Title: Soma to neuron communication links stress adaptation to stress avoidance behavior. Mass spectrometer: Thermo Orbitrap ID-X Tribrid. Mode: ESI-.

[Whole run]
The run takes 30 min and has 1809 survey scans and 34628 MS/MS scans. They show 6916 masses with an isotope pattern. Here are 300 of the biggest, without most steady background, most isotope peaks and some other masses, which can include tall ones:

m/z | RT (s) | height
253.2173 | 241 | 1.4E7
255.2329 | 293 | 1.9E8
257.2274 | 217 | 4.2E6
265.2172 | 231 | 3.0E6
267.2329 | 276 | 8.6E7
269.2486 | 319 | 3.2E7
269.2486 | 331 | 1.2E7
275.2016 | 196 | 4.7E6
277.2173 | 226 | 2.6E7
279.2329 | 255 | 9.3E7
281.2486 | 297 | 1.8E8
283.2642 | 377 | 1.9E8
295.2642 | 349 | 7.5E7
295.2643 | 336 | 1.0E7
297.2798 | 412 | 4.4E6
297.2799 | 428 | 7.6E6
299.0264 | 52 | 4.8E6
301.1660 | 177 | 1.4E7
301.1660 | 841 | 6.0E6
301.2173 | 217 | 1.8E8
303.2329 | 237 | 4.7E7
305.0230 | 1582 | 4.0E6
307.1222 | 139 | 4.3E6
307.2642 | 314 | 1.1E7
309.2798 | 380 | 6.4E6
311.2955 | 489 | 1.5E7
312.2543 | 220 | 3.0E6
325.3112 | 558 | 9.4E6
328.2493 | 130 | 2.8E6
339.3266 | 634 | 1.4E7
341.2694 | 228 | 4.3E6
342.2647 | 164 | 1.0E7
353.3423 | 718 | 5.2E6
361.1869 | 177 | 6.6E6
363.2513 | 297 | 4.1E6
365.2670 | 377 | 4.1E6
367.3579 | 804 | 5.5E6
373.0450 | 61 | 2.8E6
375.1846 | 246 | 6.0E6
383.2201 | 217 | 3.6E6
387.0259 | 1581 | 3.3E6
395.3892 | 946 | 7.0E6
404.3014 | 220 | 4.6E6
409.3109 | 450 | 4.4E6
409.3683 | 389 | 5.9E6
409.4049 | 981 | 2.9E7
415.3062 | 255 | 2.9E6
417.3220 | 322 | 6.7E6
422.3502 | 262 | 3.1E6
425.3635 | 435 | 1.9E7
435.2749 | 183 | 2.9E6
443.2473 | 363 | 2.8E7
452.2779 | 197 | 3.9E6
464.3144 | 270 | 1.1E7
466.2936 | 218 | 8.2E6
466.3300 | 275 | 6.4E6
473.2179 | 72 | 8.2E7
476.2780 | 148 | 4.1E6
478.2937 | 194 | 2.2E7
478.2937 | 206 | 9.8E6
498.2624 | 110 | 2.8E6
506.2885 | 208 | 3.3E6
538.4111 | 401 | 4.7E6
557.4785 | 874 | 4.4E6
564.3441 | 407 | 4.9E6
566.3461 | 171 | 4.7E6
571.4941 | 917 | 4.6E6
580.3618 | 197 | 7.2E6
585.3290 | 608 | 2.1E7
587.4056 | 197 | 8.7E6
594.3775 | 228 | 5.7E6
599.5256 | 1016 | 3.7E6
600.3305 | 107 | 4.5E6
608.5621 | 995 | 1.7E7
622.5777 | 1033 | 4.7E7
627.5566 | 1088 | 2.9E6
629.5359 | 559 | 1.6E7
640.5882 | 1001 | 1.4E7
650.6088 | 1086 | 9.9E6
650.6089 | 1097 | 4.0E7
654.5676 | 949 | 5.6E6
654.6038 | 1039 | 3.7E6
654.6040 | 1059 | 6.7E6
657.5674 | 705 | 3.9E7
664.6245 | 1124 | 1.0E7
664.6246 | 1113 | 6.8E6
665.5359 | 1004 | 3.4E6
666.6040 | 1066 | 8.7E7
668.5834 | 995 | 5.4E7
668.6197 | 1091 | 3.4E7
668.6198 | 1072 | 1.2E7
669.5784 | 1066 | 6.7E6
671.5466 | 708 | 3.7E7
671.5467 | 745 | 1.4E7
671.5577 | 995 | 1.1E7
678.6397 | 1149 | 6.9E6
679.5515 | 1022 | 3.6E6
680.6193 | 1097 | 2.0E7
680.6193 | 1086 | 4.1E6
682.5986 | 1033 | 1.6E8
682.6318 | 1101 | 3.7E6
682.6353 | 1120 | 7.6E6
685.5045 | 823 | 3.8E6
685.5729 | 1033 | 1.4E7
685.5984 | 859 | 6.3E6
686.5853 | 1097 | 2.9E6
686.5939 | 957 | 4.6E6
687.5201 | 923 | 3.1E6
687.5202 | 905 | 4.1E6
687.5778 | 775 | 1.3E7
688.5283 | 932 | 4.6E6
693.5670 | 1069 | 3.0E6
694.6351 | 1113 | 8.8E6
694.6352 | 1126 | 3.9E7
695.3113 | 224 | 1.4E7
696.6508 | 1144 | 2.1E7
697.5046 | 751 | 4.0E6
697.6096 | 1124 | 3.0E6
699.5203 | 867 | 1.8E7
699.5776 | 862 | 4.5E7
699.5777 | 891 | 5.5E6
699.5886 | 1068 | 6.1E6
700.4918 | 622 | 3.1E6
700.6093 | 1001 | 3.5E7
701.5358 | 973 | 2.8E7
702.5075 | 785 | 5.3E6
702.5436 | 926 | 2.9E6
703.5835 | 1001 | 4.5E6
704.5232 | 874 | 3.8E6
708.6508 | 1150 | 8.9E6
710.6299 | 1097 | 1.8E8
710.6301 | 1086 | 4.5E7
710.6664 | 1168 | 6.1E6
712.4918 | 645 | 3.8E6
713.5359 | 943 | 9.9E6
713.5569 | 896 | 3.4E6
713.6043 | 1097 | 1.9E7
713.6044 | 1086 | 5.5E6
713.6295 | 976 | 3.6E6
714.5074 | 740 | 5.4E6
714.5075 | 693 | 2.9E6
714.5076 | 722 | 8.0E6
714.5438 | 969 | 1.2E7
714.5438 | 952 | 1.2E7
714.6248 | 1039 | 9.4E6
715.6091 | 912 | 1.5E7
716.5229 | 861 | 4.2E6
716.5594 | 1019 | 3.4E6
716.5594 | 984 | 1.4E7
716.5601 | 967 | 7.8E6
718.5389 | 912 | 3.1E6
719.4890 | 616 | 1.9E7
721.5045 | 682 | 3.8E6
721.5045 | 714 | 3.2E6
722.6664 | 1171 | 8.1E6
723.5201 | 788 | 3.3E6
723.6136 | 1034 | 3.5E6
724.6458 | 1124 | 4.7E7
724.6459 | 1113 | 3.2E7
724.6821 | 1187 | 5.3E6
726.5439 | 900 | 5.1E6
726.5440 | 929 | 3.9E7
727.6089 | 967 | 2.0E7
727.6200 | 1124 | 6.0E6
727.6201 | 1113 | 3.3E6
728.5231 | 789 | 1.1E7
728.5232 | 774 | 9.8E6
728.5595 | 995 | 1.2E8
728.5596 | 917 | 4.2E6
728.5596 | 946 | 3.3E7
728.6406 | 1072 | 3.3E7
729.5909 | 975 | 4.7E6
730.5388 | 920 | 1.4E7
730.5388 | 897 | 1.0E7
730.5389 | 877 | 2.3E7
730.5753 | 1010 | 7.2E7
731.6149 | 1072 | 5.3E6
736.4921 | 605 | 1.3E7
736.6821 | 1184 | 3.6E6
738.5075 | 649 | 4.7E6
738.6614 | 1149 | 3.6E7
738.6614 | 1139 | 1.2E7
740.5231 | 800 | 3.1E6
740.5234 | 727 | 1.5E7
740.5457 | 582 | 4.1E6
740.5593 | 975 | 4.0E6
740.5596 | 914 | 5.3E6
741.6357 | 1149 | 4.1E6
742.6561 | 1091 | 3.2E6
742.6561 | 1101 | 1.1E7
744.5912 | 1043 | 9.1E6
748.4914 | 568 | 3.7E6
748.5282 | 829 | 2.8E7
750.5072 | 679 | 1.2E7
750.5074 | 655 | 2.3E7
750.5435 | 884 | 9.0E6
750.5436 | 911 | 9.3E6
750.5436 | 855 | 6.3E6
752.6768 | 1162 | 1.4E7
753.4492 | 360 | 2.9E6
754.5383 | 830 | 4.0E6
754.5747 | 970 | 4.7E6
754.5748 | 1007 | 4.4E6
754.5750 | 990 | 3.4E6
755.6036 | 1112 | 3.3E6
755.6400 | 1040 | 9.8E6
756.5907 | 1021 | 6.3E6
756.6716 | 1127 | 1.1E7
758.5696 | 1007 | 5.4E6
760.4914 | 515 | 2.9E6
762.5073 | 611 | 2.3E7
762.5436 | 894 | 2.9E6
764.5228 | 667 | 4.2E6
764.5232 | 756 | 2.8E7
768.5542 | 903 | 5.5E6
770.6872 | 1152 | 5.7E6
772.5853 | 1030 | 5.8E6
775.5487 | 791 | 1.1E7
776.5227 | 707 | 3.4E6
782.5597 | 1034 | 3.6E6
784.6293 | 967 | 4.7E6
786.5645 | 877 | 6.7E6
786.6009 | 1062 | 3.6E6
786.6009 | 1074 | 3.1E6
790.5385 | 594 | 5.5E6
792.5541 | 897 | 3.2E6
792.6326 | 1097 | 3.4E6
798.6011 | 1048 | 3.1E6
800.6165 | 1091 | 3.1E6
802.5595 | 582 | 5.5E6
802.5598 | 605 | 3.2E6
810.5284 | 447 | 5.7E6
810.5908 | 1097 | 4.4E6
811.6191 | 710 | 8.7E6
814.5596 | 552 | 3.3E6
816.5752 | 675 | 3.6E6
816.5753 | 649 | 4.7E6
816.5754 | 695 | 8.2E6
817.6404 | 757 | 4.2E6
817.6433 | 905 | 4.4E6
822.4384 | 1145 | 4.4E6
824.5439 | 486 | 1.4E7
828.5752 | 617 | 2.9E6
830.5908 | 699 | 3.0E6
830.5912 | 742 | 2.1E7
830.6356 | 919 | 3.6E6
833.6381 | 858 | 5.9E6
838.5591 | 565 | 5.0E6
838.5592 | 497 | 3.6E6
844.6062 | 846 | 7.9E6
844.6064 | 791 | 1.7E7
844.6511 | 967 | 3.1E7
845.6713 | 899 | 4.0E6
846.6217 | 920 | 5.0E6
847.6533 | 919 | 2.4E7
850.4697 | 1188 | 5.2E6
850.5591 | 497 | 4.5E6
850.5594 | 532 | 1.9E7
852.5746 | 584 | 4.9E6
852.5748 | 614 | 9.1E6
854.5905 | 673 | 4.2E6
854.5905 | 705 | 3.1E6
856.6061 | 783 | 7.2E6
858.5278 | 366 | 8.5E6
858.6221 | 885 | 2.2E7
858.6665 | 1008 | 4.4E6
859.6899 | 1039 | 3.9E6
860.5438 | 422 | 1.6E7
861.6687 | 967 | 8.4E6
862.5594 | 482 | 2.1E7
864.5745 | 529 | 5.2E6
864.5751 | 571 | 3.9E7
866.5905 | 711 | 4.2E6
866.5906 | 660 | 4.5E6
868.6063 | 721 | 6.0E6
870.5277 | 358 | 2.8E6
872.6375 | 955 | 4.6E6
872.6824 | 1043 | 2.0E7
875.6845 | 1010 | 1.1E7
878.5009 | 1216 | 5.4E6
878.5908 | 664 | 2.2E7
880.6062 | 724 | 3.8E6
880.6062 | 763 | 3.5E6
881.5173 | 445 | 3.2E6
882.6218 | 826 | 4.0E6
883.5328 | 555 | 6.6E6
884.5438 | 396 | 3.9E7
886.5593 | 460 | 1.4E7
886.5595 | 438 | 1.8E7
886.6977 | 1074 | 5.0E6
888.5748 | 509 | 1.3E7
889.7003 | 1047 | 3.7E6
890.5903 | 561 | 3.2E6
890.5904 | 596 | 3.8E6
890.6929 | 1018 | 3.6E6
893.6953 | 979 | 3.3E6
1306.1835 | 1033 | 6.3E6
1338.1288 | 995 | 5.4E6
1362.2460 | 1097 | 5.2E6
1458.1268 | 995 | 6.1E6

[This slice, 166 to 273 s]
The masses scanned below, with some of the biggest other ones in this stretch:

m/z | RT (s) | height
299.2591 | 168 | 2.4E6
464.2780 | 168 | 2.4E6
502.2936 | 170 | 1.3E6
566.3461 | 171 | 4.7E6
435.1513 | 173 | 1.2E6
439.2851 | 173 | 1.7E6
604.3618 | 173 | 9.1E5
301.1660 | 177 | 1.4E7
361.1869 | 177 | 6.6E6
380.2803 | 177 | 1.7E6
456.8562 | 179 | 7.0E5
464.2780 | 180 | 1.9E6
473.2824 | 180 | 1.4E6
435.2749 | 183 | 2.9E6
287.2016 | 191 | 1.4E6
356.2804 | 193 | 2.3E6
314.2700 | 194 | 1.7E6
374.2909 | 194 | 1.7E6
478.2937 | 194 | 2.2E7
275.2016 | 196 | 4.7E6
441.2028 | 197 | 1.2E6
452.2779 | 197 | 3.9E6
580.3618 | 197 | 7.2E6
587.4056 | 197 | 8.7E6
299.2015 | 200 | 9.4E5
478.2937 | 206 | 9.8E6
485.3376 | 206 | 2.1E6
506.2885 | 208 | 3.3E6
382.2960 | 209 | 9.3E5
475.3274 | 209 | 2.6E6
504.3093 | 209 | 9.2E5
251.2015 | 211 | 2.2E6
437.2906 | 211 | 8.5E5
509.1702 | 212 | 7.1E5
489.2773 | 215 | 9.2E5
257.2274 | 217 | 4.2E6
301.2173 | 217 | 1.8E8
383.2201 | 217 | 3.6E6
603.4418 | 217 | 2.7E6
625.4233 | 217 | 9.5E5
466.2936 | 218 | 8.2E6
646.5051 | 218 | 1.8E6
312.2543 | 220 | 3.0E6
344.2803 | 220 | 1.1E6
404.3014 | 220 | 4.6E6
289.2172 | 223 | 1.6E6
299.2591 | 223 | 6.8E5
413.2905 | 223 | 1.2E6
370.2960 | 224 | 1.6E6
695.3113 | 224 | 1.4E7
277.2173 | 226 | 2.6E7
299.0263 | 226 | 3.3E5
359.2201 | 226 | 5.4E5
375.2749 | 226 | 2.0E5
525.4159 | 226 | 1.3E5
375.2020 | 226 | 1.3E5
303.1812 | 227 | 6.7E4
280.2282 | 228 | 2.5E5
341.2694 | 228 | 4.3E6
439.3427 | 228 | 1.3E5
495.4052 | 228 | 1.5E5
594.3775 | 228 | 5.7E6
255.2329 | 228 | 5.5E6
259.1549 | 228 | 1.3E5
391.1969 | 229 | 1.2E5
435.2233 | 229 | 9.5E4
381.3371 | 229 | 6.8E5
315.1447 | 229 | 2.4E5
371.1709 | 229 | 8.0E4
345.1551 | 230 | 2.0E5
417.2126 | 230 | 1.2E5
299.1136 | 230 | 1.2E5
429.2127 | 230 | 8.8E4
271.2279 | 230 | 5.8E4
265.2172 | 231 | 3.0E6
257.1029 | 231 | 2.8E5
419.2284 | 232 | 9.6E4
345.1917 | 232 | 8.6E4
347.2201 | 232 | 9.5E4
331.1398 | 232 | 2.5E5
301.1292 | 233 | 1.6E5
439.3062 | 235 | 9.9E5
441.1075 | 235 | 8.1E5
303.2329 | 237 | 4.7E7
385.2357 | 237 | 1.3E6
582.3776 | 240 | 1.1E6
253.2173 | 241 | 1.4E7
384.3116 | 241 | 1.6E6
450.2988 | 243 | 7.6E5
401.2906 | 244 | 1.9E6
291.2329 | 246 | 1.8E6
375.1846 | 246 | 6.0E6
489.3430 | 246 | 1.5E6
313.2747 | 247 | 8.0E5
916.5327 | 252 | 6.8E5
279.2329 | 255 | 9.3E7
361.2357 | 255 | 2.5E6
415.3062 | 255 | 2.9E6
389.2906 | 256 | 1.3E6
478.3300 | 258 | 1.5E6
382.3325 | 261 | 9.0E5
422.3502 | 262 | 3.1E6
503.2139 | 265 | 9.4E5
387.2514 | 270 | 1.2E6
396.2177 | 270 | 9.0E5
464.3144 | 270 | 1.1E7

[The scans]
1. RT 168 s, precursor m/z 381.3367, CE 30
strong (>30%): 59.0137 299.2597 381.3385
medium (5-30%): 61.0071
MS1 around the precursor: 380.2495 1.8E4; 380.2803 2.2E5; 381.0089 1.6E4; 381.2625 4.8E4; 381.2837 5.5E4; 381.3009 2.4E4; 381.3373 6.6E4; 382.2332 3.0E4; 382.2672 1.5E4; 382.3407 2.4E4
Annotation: Tentative composition C24H45O3-. The spectrum may be mixed.
Assigned peaks: 381.3385 C24H45O3- precursor; 299.2597 C18H35O3- loss of C6H10; 59.0137 C2H3O2-

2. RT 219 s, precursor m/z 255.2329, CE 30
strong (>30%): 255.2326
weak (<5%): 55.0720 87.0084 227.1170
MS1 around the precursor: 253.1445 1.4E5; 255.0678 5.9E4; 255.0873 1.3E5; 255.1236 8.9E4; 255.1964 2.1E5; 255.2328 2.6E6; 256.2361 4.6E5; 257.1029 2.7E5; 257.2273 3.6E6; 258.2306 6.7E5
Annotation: Tentative composition C16H31O2-. This scan alone may not settle the call.

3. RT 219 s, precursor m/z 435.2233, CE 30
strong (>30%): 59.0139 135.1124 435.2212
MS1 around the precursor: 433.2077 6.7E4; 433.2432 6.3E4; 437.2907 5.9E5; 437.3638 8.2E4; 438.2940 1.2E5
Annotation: Tentative composition C20H35O10-. This scan alone may not settle the call.
Assigned peaks: 435.2212 C20H35O10- precursor; 59.0139 C2H3O2-

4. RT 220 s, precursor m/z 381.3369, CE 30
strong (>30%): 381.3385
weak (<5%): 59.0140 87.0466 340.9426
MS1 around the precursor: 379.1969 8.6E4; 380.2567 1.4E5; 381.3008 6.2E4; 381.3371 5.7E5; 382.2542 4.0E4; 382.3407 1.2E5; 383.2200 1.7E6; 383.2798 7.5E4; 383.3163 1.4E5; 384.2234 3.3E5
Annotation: Tentative composition C24H45O3-.

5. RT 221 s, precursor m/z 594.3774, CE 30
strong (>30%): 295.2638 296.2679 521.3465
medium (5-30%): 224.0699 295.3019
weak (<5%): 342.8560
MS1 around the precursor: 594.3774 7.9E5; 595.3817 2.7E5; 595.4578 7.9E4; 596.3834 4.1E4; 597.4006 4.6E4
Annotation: Tentative composition C29H57NO9P-. Some main peaks are unassigned, so the spectrum may be mixed.

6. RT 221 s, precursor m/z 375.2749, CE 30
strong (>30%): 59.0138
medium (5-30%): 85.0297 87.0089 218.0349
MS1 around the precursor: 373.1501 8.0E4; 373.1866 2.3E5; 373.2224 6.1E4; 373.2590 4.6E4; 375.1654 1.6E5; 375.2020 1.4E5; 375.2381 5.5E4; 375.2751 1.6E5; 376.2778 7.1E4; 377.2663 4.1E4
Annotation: Composition C20H39O6-; not identified further.
Assigned peaks: 87.0089 C3H3O3-; 85.0297 C4H5O2-; 59.0138 C2H3O2-
Structure candidates for C19H38O4 [M+HCOO]-, most likely first: 2,4-dihydroxyheptadecyl acetate, CCCCCCCCCCCCCC(O)CC(O)COC(C)=O 0.18; something else 0.82

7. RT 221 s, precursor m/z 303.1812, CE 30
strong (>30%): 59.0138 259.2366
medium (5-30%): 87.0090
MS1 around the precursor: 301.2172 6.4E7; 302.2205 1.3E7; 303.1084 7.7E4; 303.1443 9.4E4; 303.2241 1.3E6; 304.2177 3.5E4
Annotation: Tentative composition C15H27O6-.
Assigned peaks: 87.0090 C3H3O3-; 59.0138 C2H3O2-

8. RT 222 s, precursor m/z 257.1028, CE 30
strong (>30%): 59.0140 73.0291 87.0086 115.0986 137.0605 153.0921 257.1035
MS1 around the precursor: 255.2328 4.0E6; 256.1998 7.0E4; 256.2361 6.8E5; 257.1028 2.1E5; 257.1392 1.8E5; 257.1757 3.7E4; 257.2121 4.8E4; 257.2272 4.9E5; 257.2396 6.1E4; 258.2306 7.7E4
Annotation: Composition C12H17O6-; not identified further.
Assigned peaks: 257.1035 C12H17O6- precursor; 153.0921 C9H13O2-; 137.0605 C8H9O2-; 87.0086 C3H3O3-; 73.0291 C3H5O2-; 59.0140 C2H3O2-

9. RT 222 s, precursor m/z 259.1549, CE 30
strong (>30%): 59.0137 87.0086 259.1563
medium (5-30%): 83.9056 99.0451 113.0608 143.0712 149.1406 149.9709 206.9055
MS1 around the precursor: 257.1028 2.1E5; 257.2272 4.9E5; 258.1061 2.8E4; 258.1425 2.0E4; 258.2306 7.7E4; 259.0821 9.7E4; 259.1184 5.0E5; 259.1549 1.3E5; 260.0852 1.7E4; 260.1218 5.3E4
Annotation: Composition C13H23O5-; not identified further.
Assigned peaks: 259.1563 C13H23O5- precursor; 143.0712 C7H11O3-; 113.0608 C6H9O2-; 99.0451 C5H7O2-; 87.0086 C3H3O3-; 59.0137 C2H3O2-

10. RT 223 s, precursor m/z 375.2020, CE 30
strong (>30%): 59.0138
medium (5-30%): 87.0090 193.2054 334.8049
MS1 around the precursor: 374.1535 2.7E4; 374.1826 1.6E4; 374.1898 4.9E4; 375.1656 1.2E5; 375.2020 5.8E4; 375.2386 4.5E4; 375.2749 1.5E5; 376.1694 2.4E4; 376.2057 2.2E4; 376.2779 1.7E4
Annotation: Composition C18H31O8-; not identified further.
Assigned peaks: 87.0090 C3H3O3-; 59.0138 C2H3O2-

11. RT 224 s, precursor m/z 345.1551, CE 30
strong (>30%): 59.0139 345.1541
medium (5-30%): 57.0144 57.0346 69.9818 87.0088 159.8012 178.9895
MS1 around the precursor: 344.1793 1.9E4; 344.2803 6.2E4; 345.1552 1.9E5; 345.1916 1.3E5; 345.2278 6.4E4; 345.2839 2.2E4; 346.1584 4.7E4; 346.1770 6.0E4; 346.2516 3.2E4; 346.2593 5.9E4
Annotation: Composition C16H25O8-; not identified further.
Assigned peaks: 345.1541 C16H25O8- precursor; 87.0088 C3H3O3-; 59.0139 C2H3O2-; 57.0346 C3H5O-

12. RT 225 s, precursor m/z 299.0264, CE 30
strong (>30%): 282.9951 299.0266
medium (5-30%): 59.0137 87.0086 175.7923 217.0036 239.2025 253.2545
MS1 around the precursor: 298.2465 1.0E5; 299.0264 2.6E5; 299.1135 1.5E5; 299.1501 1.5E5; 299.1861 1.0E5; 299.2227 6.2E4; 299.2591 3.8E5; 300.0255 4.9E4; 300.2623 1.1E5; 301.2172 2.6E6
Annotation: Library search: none. No confident formula. The spectrum may be mixed.

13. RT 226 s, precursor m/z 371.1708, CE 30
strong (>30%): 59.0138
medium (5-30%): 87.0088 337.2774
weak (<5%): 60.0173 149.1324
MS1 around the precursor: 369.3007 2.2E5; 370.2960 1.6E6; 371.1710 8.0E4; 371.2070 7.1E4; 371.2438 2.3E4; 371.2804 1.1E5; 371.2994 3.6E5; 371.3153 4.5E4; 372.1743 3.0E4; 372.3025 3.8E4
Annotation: Composition C18H27O8-; not identified further.
Assigned peaks: 87.0088 C3H3O3-; 59.0138 C2H3O2-

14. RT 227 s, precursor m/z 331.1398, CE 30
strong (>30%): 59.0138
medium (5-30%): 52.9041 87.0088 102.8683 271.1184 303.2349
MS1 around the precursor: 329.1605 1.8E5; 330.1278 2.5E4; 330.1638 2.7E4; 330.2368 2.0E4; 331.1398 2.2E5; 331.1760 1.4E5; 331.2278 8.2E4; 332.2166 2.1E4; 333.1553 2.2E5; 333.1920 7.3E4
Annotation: Composition C15H23O8-; not identified further.
Assigned peaks: 271.1184 C13H19O6- loss of C2H4O2; 87.0088 C3H3O3-; 59.0138 C2H3O2-

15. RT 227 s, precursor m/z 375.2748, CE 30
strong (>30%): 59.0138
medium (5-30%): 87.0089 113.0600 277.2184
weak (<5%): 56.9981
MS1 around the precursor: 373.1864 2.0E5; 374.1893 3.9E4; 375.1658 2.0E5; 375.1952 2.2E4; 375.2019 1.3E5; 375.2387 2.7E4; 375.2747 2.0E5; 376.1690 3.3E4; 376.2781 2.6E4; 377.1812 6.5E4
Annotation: Composition C20H39O6-; not identified further.
Assigned peaks: 113.0600 C6H9O2-; 87.0089 C3H3O3-; 59.0138 C2H3O2-; 56.9981 C2HO2-

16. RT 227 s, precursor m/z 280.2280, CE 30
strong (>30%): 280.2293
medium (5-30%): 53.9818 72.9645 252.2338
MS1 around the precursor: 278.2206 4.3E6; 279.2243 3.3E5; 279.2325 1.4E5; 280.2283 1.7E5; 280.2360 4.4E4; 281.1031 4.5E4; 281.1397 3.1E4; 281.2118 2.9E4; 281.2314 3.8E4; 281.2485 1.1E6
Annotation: Tentative composition C17H30NO2-.
Assigned peaks: 280.2293 C17H30NO2- precursor; 252.2338 C16H30NO- loss of CO

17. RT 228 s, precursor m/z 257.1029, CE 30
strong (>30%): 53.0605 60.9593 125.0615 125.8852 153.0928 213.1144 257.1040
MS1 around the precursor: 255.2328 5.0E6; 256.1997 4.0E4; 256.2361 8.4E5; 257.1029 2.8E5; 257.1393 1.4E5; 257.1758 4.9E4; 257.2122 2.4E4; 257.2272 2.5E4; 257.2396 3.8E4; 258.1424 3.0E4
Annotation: Tentative composition C12H17O6-. The spectrum may be mixed.

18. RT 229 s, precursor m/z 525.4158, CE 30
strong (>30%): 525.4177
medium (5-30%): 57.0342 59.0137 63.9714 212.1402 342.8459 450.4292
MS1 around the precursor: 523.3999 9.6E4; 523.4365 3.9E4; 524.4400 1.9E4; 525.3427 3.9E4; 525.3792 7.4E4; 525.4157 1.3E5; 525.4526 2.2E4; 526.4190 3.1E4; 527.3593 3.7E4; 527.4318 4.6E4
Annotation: Tentative composition C31H57O6-. This scan alone may not settle the call. The spectrum may be mixed.

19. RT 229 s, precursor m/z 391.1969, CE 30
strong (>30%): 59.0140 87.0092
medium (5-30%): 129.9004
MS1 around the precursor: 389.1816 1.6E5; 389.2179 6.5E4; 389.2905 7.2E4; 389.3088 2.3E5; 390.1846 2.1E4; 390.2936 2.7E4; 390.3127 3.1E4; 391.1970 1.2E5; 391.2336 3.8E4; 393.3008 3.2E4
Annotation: Tentative composition C18H31O9-.
Assigned peaks: 87.0092 C3H3O3-; 59.0140 C2H3O2-

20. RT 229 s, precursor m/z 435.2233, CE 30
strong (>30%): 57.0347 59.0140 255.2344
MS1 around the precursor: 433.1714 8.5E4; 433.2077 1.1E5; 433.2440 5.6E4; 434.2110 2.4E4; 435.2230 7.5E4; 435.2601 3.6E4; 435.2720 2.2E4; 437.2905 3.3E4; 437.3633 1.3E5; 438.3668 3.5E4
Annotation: Tentative composition C20H35O10-. This scan alone may not settle the call.
Assigned peaks: 59.0140 C2H3O2-; 57.0347 C3H5O-

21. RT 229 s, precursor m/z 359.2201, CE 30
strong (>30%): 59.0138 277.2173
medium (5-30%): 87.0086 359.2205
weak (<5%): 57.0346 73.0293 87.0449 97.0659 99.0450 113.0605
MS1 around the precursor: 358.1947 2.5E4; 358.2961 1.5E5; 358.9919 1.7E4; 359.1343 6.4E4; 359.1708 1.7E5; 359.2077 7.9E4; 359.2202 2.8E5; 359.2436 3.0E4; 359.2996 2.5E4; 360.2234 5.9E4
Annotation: Tentative composition C20H32NaO4-. Another ion of the same compound would help confirm this. The spectrum may be mixed.
Assigned peaks: 359.2205 C20H32NaO4- precursor; 277.2173 C18H29O2- loss of C2H3NaO2; 87.0086 C3H3O3-; 59.0138 C2H3O2-

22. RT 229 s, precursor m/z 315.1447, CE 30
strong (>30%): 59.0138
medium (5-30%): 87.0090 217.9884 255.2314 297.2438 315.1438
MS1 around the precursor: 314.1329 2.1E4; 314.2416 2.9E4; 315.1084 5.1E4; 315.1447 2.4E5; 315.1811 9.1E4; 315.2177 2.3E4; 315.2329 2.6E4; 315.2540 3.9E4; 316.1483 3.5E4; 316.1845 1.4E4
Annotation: Tentative composition C15H23O7-.
Assigned peaks: 315.1438 C15H23O7- precursor; 87.0090 C3H3O3-; 59.0138 C2H3O2-

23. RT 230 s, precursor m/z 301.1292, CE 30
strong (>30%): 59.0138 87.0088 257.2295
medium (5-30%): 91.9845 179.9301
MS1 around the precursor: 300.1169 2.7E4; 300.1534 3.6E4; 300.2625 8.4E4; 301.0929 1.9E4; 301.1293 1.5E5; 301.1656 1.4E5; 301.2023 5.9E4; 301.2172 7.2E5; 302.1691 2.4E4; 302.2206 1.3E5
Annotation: Tentative composition C14H21O7-. The spectrum may be mixed.
Assigned peaks: 87.0088 C3H3O3-; 59.0138 C2H3O2-

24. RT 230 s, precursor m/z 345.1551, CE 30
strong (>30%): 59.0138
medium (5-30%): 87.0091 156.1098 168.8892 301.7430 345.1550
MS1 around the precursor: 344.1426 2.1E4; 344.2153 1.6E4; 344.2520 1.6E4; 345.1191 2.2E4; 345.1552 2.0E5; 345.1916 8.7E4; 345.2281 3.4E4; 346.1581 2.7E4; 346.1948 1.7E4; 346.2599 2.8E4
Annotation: Tentative composition C16H25O8-.
Assigned peaks: 345.1550 C16H25O8- precursor; 87.0091 C3H3O3-; 59.0138 C2H3O2-

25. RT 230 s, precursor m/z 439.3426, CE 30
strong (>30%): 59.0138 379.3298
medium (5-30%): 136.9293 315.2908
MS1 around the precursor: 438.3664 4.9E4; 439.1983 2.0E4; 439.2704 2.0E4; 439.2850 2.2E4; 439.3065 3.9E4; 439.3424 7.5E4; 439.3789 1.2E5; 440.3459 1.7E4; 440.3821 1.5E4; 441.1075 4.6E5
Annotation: Tentative composition C26H47O5-. The spectrum may be mixed.
Assigned peaks: 315.2908 C19H39O3-; 59.0138 C2H3O2-

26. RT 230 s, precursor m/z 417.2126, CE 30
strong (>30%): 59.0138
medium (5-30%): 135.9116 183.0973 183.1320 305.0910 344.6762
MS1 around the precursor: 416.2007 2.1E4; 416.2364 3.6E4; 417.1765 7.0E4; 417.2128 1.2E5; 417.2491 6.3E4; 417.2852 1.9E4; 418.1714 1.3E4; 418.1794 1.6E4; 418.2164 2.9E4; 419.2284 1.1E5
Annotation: Composition C20H33O9-; not identified further. This scan alone may not settle the call. The spectrum may be mixed.
Assigned peaks: 59.0138 C2H3O2-

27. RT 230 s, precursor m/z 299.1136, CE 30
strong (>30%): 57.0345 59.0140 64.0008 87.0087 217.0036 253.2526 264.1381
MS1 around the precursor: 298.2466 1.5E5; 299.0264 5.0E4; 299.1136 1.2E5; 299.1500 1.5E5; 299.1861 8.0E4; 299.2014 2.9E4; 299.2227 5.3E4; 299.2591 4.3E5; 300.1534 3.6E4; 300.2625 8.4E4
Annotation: Tentative composition C14H19O7-. This scan alone may not settle the call. The spectrum may be mixed.

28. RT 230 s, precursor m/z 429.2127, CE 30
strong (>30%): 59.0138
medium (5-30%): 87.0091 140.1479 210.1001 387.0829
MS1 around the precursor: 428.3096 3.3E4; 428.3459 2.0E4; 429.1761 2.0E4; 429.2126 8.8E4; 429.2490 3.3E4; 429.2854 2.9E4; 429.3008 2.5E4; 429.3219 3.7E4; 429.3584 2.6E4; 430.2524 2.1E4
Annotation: Tentative composition C21H33O9-. The spectrum may be mixed.
Assigned peaks: 87.0091 C3H3O3-; 59.0138 C2H3O2-

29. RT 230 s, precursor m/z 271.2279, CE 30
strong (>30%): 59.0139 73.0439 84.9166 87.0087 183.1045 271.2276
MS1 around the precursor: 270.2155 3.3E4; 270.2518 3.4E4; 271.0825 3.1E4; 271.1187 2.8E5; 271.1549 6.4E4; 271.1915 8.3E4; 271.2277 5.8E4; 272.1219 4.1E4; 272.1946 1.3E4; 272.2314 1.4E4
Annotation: Composition C16H31O3-; not identified further. This scan alone may not settle the call. The spectrum may be mixed.
Assigned peaks: 271.2276 C16H31O3- precursor; 87.0087 C3H3O3-; 59.0139 C2H3O2-

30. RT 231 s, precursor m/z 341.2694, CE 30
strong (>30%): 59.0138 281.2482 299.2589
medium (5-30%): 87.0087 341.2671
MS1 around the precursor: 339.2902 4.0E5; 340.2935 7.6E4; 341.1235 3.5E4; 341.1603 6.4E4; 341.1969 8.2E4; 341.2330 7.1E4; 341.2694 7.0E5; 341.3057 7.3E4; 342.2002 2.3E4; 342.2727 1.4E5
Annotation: Composition C20H37O4-; not identified further. Class: Fatty Acyls.
Assigned peaks: 341.2671 C20H37O4- precursor; 299.2589 C18H35O3- loss of C2H2O; 281.2482 C18H33O2- loss of C2H4O2; 87.0087 C3H3O3-; 59.0138 C2H3O2-

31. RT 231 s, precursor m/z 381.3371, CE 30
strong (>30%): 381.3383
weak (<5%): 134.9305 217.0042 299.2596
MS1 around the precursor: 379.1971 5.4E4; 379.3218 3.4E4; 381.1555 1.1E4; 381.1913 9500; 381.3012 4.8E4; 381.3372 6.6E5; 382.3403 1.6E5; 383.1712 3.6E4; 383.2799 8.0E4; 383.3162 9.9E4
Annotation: Tentative composition C24H45O3-.

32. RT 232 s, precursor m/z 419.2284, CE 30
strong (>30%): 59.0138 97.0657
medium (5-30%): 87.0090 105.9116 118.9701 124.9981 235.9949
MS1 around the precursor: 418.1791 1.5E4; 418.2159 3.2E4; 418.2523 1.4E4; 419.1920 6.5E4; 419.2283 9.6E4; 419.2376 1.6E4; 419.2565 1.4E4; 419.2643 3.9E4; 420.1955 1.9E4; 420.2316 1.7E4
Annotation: Tentative composition C20H35O9-. The spectrum may be mixed.
Assigned peaks: 97.0657 C6H9O-; 87.0090 C3H3O3-; 59.0138 C2H3O2-

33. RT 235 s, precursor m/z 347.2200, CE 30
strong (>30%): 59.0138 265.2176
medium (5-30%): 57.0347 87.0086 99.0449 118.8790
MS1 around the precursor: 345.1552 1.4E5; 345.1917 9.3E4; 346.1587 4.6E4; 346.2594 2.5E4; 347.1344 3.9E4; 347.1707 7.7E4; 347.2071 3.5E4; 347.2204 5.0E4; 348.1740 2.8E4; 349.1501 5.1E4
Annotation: Tentative composition C19H32NaO4-. Another ion of the same compound would help confirm this. The spectrum may be mixed.
Assigned peaks: 265.2176 C17H29O2- loss of C2H3NaO2; 99.0449 C5H7O2-; 87.0086 C3H3O3-; 59.0138 C2H3O2-; 57.0347 C3H5O-

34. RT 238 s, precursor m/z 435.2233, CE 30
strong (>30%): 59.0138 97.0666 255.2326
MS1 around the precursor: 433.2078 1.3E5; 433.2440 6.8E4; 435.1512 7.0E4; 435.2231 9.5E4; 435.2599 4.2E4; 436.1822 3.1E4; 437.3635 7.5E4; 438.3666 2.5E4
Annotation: Tentative composition C20H35O10-. The spectrum may be mixed.
Assigned peaks: 255.2326 C16H31O2-; 97.0666 C6H9O-; 59.0138 C2H3O2-

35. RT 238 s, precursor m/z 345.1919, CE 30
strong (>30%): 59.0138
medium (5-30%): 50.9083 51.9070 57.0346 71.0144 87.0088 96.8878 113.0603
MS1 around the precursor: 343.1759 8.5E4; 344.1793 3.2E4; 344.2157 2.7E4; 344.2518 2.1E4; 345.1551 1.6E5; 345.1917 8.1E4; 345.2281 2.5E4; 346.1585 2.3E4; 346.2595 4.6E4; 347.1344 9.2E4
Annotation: Composition C17H29O7-; not identified further.
Assigned peaks: 113.0603 C6H9O2-; 87.0088 C3H3O3-; 71.0144 C3H3O2-; 59.0138 C2H3O2-; 57.0346 C3H5O-

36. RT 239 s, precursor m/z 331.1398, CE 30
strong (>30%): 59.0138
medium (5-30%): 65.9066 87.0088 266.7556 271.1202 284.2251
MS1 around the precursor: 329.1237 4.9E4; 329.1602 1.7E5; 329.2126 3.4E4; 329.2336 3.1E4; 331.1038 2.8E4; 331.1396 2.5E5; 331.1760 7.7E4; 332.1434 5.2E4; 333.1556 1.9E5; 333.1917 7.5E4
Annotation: Composition C15H23O8-; not identified further.
Assigned peaks: 87.0088 C3H3O3-; 59.0138 C2H3O2-

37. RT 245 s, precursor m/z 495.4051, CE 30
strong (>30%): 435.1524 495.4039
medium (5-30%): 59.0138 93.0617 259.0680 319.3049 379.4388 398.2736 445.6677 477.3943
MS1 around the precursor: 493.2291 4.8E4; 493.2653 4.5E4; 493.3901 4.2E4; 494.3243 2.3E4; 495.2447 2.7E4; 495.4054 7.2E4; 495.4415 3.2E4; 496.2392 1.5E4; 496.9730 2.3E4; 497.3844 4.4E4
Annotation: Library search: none. No confident formula. Mass differences fit H2O to 477.3943.

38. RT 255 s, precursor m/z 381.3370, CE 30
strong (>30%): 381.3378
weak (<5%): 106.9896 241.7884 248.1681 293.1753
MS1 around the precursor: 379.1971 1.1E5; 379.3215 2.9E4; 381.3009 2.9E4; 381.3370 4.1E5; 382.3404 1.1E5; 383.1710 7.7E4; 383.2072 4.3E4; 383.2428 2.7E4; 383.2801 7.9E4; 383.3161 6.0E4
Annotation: Composition C24H45O3-; not identified further. This scan alone may not settle the call.

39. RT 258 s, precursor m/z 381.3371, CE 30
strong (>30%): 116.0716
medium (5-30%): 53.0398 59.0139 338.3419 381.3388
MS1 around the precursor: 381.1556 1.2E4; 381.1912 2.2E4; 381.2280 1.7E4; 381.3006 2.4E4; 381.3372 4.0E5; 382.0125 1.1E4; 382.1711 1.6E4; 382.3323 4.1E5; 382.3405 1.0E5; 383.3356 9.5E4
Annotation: Composition C24H45O3-; not identified further. This scan alone may not settle the call. Some main peaks are unassigned, so the spectrum may be mixed.

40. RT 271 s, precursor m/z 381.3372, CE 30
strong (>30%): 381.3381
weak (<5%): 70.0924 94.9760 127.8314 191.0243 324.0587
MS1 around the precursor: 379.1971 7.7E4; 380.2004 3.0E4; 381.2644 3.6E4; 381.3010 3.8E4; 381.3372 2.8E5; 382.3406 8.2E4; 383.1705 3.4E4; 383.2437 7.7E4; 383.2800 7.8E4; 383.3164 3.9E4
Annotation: Tentative composition C24H45O3-. This scan alone may not settle the call.

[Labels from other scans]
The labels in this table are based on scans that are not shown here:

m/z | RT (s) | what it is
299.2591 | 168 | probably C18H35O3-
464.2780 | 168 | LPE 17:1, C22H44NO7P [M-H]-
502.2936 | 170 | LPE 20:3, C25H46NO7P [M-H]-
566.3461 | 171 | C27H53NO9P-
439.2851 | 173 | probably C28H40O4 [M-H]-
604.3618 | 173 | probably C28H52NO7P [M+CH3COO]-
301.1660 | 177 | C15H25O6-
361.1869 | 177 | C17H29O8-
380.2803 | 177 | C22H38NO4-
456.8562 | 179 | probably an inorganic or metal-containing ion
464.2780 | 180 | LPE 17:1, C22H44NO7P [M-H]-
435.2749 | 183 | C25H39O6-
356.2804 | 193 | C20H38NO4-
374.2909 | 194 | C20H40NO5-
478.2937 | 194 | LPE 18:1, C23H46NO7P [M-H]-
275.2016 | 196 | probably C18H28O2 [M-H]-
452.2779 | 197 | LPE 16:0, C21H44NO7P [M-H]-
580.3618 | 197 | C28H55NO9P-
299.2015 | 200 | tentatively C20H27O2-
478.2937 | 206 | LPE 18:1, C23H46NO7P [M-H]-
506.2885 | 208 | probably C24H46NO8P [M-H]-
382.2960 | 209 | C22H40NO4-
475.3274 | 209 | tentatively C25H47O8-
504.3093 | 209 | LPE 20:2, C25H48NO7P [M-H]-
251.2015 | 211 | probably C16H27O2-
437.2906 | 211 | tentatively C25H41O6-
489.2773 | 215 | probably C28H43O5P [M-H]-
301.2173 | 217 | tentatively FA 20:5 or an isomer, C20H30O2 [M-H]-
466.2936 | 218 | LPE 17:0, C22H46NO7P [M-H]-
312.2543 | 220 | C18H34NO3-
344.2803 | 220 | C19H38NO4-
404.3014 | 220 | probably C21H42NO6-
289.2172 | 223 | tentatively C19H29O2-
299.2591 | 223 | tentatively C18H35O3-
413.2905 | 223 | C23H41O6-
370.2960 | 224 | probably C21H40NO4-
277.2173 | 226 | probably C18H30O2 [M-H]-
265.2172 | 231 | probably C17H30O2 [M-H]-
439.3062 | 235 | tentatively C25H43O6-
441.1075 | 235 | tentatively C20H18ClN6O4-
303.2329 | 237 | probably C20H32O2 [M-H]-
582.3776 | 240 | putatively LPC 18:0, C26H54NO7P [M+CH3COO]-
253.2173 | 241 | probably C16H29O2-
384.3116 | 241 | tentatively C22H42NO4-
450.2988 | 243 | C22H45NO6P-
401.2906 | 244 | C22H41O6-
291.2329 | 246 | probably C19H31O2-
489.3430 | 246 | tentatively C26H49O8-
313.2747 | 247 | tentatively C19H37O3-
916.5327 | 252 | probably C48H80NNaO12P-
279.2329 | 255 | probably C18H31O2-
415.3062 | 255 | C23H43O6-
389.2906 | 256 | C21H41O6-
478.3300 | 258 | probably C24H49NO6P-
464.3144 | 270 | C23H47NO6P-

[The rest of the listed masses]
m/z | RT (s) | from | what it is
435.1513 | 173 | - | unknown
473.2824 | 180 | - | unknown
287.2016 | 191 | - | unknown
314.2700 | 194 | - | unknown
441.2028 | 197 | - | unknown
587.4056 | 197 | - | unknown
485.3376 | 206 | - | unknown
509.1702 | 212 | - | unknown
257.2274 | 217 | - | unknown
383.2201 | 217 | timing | probably [M-H+CH3COONa]- of the molecule that gives 301.2173 (tentatively FA 20:5 or an isomer)
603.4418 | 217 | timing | probably [2M-H]- of the molecule that gives 301.2173 (tentatively FA 20:5 or an isomer)
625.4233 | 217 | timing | probably [2M+Na-2H]- of the molecule that gives 301.2173 (tentatively FA 20:5 or an isomer)
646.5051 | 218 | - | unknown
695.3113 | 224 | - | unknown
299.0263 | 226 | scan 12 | unknown
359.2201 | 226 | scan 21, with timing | probably [M-H+CH3COONa]- of the molecule that gives 277.2173 (C18H30O2)
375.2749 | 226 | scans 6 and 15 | C20H39O6-
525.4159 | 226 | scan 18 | tentatively C31H57O6- (the spectrum may be mixed)
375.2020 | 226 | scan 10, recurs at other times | C18H31O8- (perhaps background, or a peak's tail)
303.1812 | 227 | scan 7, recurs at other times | tentatively C15H27O6- (perhaps background, or a peak's tail)
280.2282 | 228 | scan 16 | tentatively C17H30NO2-
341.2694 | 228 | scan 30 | C20H37O4-
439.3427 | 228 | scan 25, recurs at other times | tentatively C26H47O5- (the spectrum may be mixed) (perhaps background, or a peak's tail)
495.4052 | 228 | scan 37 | unknown
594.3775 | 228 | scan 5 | tentatively C29H57NO9P- (the spectrum may be mixed)
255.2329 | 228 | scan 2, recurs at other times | tentatively C16H31O2- (perhaps background, or a peak's tail)
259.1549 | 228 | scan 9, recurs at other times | C13H23O5- (perhaps background, or a peak's tail)
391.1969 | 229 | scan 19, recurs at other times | tentatively C18H31O9- (perhaps background, or a peak's tail)
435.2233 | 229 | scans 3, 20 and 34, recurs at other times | tentatively C20H35O10- (perhaps background, or a peak's tail)
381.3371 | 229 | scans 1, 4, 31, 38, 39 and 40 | tentatively C24H45O3- (the spectrum may be mixed)
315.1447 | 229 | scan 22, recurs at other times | tentatively C15H23O7- (perhaps background, or a peak's tail)
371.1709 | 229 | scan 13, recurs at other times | C18H27O8- (perhaps background, or a peak's tail)
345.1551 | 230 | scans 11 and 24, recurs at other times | C16H25O8- (perhaps background, or a peak's tail)
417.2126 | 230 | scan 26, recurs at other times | probably C20H33O9- (the spectrum may be mixed) (perhaps background, or a peak's tail)
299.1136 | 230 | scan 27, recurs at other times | tentatively C14H19O7- (the spectrum may be mixed) (perhaps background, or a peak's tail)
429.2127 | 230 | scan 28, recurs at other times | tentatively C21H33O9- (the spectrum may be mixed) (perhaps background, or a peak's tail)
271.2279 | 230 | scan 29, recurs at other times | probably C16H31O3- (the spectrum may be mixed) (perhaps background, or a peak's tail)
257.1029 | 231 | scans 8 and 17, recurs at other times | C12H17O6- (perhaps background, or a peak's tail)
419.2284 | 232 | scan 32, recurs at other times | tentatively C20H35O9- (the spectrum may be mixed) (perhaps background, or a peak's tail)
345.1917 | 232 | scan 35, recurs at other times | C17H29O7- (perhaps background, or a peak's tail)
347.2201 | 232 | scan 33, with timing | probably [M-H+CH3COONa]- of the molecule that gives 265.2172 (C17H30O2)
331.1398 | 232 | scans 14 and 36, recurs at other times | C15H23O8- (perhaps background, or a peak's tail)
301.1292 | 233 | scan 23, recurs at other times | tentatively C14H21O7- (the spectrum may be mixed) (perhaps background, or a peak's tail)
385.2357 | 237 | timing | probably [M-H+CH3COONa]- of the molecule that gives 303.2329 (C20H32O2)
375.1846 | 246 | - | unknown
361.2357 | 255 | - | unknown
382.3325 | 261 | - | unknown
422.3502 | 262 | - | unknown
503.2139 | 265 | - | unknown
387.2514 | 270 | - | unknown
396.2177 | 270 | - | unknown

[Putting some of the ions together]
- At 217 s, 4 masses probably come from one molecule, tentatively FA 20:5 or an isomer (C20H30O2): 301.2173 [M-H]-, 383.2201 [M-H+CH3COONa]-, 603.4418 [2M-H]- and 625.4233 [2M+Na-2H]-.
- At 226 s, 2 masses probably come from one molecule, C18H30O2: 277.2173 [M-H]- and 359.2201 [M-H+CH3COONa]-.
- At 231 s, 2 masses probably come from one molecule, C17H30O2: 265.2172 [M-H]- and 347.2201 [M-H+CH3COONa]-.
- At 237 s, 2 masses probably come from one molecule, C20H32O2: 303.2329 [M-H]- and 385.2357 [M-H+CH3COONa]-.